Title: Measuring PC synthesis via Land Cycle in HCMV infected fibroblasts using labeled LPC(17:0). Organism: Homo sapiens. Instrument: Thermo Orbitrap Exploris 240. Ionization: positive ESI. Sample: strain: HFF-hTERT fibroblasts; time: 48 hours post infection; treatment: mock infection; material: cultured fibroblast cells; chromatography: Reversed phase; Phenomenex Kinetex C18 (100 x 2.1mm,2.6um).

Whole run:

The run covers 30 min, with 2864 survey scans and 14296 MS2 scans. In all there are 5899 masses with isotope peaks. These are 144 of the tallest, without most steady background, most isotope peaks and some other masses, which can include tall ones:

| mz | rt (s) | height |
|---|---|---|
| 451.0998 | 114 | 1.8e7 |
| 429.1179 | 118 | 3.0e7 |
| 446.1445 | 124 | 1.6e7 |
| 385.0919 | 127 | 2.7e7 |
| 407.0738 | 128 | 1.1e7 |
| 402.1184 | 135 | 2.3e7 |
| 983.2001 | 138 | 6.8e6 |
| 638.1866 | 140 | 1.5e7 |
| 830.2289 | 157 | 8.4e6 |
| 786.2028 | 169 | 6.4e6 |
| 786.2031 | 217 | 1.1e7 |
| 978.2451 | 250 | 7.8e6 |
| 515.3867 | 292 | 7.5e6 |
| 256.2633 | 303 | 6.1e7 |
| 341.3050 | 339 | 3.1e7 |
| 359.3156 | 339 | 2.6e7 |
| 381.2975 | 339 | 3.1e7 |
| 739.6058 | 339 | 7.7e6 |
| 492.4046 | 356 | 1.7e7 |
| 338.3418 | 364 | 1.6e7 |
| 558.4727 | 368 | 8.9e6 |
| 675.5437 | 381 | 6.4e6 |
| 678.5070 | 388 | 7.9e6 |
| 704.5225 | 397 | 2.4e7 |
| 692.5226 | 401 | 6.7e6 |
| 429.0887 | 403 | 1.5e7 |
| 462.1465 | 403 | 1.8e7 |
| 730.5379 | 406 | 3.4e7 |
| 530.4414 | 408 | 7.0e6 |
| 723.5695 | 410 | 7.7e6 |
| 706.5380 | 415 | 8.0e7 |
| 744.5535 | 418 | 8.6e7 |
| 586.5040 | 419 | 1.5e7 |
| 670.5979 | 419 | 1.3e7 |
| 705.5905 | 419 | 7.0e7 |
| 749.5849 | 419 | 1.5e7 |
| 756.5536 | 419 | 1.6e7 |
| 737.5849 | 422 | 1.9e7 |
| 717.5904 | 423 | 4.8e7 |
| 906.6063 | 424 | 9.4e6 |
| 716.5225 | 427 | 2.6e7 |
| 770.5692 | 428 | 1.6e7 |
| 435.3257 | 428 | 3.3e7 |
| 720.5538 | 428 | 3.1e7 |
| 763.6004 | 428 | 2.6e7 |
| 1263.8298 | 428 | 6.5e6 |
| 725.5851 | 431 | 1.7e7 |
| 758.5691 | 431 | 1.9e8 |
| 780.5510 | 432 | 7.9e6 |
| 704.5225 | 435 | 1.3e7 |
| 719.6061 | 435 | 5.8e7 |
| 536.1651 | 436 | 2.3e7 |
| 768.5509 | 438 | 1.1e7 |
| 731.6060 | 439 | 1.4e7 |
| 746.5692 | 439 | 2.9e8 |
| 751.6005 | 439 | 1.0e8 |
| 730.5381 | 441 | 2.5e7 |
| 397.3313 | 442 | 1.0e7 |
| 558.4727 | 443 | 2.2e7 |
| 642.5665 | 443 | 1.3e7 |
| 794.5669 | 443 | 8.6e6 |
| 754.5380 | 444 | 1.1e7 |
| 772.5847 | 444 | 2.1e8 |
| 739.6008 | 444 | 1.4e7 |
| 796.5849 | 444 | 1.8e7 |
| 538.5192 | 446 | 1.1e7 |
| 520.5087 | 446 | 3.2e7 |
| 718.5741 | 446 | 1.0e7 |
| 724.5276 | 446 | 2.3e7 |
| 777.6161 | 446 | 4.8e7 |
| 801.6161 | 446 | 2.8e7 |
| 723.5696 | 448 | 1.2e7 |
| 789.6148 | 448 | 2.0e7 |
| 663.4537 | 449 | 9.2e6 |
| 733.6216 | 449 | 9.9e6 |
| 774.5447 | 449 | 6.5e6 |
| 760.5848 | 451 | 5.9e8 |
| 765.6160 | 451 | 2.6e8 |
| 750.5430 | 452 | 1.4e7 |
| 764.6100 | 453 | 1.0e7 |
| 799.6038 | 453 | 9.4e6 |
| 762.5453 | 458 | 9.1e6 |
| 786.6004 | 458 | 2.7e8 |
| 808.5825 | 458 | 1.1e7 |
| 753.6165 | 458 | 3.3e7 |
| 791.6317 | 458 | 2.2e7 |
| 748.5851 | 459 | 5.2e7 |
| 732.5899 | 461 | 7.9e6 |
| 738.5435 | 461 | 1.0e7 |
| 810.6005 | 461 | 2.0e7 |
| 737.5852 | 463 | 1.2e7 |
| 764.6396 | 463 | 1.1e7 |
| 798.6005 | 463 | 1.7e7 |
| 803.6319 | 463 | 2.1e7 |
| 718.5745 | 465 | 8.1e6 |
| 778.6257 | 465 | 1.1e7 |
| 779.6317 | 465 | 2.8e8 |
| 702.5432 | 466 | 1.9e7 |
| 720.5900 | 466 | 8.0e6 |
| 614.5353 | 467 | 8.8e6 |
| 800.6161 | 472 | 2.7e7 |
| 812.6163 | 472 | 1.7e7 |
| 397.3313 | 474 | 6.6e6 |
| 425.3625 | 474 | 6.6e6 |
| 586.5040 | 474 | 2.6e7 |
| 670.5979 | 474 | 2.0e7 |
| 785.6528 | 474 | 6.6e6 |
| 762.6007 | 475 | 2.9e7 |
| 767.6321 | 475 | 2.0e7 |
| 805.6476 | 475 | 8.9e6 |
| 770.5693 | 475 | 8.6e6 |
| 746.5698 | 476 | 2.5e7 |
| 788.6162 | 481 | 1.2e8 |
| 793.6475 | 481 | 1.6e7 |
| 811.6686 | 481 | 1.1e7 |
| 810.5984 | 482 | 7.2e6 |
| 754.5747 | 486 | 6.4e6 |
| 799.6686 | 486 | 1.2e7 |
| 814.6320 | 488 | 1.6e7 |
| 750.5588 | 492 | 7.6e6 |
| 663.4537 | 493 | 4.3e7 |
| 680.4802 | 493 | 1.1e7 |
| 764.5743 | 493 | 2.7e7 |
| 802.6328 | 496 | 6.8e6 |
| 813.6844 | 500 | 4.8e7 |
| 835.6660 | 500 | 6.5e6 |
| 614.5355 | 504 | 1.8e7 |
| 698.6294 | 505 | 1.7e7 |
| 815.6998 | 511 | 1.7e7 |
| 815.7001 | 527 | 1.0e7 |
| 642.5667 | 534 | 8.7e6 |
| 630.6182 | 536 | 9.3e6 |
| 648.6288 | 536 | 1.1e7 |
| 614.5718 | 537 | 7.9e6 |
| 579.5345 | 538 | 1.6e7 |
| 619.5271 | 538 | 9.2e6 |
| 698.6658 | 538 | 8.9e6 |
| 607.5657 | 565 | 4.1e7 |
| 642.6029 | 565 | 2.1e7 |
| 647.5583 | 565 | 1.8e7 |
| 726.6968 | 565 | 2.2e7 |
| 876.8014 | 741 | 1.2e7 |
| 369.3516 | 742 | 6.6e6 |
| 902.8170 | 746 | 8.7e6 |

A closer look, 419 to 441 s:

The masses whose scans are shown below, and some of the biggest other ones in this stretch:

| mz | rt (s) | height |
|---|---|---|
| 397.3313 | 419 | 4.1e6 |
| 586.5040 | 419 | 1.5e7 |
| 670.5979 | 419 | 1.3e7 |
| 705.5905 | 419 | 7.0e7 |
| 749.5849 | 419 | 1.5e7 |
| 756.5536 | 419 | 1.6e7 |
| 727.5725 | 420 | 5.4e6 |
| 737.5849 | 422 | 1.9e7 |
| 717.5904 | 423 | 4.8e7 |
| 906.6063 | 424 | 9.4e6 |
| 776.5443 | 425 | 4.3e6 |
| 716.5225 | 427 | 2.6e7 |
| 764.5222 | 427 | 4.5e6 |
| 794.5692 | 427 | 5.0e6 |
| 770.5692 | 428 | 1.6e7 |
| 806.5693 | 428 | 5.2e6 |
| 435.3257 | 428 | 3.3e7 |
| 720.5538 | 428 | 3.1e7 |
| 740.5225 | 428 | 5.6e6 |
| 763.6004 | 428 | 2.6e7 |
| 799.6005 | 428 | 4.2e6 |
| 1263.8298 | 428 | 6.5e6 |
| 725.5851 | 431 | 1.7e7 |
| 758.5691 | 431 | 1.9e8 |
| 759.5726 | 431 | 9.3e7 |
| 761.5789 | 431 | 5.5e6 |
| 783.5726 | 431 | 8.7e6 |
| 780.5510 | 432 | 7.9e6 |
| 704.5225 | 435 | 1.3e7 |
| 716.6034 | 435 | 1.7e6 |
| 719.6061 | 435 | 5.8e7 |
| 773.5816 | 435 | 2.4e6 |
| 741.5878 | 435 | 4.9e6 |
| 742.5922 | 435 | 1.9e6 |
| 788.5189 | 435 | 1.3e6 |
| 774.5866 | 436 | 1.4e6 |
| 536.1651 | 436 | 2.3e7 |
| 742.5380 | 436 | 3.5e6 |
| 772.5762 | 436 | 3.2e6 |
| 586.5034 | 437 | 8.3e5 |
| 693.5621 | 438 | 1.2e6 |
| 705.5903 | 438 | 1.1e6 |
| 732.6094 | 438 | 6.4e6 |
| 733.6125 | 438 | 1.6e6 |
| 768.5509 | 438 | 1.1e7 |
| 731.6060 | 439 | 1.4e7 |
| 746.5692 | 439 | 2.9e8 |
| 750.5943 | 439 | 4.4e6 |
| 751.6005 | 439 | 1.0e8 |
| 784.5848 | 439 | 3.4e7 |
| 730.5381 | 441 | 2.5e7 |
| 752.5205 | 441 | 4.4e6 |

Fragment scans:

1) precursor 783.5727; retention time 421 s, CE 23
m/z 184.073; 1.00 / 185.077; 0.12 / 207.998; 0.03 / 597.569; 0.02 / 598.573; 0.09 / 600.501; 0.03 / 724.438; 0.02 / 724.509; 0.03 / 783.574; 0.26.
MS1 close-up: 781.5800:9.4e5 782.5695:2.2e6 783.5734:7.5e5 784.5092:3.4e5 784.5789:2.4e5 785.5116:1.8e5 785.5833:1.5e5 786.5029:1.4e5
Probably PC 36:4, C44H80NO8P, as [M+H]+. The selected precursor is its M+1 isotope peak. (p = 0.79)

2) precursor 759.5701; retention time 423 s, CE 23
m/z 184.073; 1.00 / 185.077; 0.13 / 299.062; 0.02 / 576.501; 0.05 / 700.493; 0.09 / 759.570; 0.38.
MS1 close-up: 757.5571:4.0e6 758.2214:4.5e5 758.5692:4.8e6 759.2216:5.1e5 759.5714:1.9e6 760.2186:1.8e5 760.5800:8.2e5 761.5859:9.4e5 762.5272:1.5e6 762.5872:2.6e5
Tentatively the lipid PC 34:2 (C42H80NO8P, [M+H]+). The selected precursor is its M+1 isotope peak. (p = 0.50)

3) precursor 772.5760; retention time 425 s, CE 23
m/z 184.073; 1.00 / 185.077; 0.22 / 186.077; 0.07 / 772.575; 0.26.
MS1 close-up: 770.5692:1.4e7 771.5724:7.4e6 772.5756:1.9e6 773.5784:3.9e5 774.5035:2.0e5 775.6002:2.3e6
Best ion formula, uncertain: C43H81NO8P+.

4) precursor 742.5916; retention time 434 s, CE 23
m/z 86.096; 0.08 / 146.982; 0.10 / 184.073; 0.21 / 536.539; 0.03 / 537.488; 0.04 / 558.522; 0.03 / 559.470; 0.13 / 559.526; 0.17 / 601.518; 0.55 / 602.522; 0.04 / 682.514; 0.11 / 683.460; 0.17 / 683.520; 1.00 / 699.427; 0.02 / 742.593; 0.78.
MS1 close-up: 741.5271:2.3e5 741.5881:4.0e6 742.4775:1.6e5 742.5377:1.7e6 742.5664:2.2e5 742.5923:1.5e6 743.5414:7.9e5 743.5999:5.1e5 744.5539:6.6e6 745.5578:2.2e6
Probably SM 35:0;O2, C40H83N2O6P, as [M+Na]+. The selected precursor is its M+1 isotope peak. (p = 0.86) The spectrum may be mixed.

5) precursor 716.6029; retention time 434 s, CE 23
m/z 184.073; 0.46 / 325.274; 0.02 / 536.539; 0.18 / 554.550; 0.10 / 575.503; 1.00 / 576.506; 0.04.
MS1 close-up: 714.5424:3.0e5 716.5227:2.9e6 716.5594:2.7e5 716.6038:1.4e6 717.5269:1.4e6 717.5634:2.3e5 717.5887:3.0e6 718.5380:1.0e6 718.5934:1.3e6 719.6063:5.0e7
No confident formula. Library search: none. The spectrum may be mixed.

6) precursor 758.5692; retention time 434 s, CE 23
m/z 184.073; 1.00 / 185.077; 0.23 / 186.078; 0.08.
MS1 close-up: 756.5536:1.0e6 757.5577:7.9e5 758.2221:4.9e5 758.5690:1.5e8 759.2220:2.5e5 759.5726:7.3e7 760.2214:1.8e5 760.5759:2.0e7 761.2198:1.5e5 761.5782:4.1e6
Probably PC 34:2, C42H80NO8P, as [M+H]+. (p = 0.88).
Peak formulas, by exact mass:
- 184.073: C5H15NO4P+

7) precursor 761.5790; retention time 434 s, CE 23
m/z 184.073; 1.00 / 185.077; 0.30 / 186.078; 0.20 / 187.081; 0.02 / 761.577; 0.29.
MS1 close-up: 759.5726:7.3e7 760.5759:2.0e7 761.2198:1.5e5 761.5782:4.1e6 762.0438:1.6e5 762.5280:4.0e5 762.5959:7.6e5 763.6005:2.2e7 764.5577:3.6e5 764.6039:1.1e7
Best ion formula, uncertain: C41H82N2O8P+. Another ion of the same compound would help confirm this. (p = 0.84).
Peak formulas, by exact mass:
- 184.073: C5H15NO4P+
- 761.577: C41H82N2O8P+ (precursor)

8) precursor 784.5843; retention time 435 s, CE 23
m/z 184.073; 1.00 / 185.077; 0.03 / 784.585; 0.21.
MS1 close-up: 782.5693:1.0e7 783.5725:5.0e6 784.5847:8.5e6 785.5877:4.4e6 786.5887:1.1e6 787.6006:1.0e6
[M+H]+ of PC 36:3, C44H82NO8P. (p = 0.93).
Peak formulas, by exact mass:
- 184.073: C5H15NO4P+
- 784.585: C44H83NO8P+ (precursor)

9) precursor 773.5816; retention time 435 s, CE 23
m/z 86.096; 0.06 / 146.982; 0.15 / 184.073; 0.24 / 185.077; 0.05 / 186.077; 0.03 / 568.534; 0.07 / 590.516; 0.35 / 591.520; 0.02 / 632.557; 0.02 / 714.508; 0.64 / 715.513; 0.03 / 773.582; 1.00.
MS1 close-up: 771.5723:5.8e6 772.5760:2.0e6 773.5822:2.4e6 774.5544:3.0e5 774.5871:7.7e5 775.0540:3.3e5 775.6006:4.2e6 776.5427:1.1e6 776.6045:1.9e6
Best ion formula, uncertain: C42H82N2O8P+. Another ion of the same compound would help confirm this. (p = 0.62).
Peak formulas, by exact mass:
- 86.096: C5H12N+
- 184.073: C5H15NO4P+
- 714.508: C39H73NO8P+ loss of C3H9N
- 773.582: C42H82N2O8P+ (precursor)

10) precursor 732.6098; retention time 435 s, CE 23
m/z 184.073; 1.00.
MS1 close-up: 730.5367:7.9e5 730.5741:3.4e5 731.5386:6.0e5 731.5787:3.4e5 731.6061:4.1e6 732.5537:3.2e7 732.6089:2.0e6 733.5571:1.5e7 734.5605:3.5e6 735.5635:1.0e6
Composition C41H84N2O6P+; not identified further. (p = 0.98) Class: Sphingolipids. The selected precursor is its M+1 isotope peak. The spectrum may be mixed.

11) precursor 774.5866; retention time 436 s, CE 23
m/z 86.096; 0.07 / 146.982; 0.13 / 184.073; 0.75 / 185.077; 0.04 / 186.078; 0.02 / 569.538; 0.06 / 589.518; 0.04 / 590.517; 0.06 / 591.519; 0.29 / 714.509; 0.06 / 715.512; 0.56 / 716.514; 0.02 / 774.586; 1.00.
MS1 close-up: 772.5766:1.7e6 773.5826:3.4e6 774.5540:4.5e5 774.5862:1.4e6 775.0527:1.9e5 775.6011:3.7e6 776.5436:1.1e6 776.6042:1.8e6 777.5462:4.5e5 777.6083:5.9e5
Precursor loses C3H9N to 715.512. No confident formula. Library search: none.

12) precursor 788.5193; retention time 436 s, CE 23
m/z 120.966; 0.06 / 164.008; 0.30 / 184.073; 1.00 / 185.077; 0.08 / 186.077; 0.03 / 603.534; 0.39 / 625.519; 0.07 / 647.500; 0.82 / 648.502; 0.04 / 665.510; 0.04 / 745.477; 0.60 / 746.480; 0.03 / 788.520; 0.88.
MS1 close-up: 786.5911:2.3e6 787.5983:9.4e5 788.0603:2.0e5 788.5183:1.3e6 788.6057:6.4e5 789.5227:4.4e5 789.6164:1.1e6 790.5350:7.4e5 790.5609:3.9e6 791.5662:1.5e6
Best ion formula, uncertain: C43H76NNaO8P+. (p = 0.66).
Peak formulas, by exact mass:
- 164.008: C2H8NNaO4P+
- 603.534: C39H71O4+
- 625.519: C41H69O4+
- 647.500: C41H68NaO4+
- 745.477: C41H71NaO8P+ loss of C2H5N
- 788.520: C43H76NNaO8P+ (precursor)

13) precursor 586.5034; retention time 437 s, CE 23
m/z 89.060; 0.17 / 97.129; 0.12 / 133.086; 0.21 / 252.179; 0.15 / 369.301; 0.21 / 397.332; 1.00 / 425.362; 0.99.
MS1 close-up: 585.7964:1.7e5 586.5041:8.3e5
C34H68NO6+; most likely C34H64O6 as [M+NH4]+. No structure assigned. (p = 0.98). Class: Glycerolipids.
Peak formulas, by exact mass:
- 397.332: C24H45O4+
- 425.362: C26H49O4+

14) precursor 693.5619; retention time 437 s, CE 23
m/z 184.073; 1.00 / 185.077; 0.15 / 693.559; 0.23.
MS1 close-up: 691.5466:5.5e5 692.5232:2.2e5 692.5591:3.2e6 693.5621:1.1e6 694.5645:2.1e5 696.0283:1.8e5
Probably PC O-30:0, C38H78NO7P, as [M+H]+. The selected precursor is its M+1 isotope peak. (p = 0.84)

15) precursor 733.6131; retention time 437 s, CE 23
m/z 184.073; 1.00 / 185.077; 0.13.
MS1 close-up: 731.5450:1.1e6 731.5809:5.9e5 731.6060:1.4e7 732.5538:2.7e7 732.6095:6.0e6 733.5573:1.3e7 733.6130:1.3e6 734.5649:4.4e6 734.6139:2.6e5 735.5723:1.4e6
Composition C41H84N2O6P+; not identified further. The selected precursor is its M+2 isotope peak. (p = 0.96) The spectrum may be mixed.

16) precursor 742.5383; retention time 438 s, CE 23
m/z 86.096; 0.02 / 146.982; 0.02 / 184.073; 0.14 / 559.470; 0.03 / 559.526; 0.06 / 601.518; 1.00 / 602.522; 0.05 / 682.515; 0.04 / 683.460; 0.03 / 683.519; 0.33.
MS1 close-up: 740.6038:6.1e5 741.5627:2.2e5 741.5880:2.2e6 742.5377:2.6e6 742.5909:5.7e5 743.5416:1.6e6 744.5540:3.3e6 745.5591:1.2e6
Best ion formula, uncertain: C41H77NO8P+. (p = 0.89). Class: Glycerophospholipids.
Peak formulas, by exact mass:
- 184.073: C5H15NO4P+
- 601.518: C39H69O4+

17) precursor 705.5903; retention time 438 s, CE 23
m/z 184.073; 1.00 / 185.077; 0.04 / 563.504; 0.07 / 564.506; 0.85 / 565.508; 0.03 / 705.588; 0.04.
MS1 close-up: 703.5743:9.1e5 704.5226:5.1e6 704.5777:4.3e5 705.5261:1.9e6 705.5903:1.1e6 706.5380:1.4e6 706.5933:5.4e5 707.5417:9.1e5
[M+H]+ of SM 34:0;O2, C39H81N2O6P. (p = 0.98).
Peak formulas, by exact mass:
- 184.073: C5H15NO4P+
- 705.588: C39H82N2O6P+ (precursor)

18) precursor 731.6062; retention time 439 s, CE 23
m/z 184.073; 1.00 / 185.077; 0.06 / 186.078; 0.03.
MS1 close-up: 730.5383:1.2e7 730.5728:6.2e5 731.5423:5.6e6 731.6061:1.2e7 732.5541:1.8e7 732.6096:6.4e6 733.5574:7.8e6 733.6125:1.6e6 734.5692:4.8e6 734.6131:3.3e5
Composition C41H84N2O6P+; not identified further. (p = 1.00). Class: Sphingolipids.
Peak formulas, by exact mass:
- 184.073: C5H15NO4P+

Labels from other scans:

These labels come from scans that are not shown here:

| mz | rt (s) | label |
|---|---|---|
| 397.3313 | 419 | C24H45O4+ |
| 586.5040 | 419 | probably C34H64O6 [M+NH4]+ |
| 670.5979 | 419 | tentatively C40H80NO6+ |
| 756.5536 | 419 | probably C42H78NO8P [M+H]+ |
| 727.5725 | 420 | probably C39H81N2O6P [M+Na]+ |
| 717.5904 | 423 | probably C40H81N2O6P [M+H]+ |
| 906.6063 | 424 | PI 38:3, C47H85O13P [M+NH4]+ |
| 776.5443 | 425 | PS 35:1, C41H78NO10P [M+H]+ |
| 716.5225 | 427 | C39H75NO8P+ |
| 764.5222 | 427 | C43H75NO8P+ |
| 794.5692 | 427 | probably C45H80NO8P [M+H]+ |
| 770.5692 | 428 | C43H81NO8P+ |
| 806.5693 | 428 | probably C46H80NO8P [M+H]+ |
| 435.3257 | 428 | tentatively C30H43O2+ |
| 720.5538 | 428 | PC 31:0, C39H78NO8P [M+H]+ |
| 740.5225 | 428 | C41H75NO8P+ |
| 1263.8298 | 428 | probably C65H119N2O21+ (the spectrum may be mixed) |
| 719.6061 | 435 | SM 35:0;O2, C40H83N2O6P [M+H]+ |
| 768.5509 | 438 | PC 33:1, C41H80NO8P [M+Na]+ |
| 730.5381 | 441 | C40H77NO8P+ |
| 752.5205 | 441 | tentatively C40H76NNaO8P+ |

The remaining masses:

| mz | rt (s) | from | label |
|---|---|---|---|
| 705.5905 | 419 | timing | probably [M+H]+ of the molecule that gives 727.5725 (C39H81N2O6P) |
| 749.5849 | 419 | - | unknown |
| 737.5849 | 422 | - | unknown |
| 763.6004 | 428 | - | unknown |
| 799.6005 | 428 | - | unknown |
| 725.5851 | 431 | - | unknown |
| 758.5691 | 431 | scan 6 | likely PC 34:2, C42H80NO8P [M+H]+ |
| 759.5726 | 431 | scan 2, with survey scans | probably an isotope peak of 758.5691 |
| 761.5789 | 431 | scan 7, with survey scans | probably an isotope peak of 758.5691, and not the ion that its scan alone suggests |
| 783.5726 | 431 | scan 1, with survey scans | probably an isotope peak of 782.5695 |
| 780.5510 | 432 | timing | probably [M+Na]+ of the molecule that gives 758.5691 (likely PC 34:2) |
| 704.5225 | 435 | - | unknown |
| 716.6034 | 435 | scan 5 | unknown |
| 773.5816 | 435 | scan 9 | tentatively C42H82N2O8P+ |
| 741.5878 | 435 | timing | probably [M+Na]+ of the molecule that gives 719.6061 (SM 35:0;O2) |
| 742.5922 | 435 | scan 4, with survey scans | probably an isotope peak of 741.5878 |
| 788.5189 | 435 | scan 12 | tentatively C43H76NNaO8P+ |
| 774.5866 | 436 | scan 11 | unknown |
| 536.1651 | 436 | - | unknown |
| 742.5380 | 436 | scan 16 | tentatively C41H77NO8P+ |
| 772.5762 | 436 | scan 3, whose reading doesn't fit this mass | unknown |
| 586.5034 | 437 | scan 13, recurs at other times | probably C34H64O6 [M+NH4]+ (perhaps background, or a peak's tail) |
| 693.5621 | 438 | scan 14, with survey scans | probably an isotope peak of 692.5590 |
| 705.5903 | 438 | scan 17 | SM 34:0;O2, C39H81N2O6P [M+H]+ |
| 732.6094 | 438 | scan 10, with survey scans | probably an isotope peak of 731.6060 |
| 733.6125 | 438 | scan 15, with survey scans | probably an isotope peak of 731.6060 |
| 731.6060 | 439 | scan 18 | C41H84N2O6P+ |
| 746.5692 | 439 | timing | probably [M+H]+ of the molecule that gives 768.5509 (PC 33:1) |
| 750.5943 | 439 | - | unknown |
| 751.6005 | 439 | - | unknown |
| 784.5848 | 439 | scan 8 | PC 36:3, C44H82NO8P [M+H]+ |

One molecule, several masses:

- At 420 s, 2 masses probably come from one molecule, C39H81N2O6P: 727.5725 [M+Na]+ and 705.5905 [M+H]+.
- At 431 s, 2 masses probably come from one molecule, likely PC 34:2 (C42H80NO8P): 758.5691 [M+H]+ and 780.5510 [M+Na]+.
- At 435 s, 2 masses probably come from one molecule, SM 35:0;O2 (C40H83N2O6P): 719.6061 [M+H]+ and 741.5878 [M+Na]+.
- At 438 s, 2 masses probably come from one molecule, PC 33:1 (C41H80NO8P): 768.5509 [M+Na]+ and 746.5692 [M+H]+.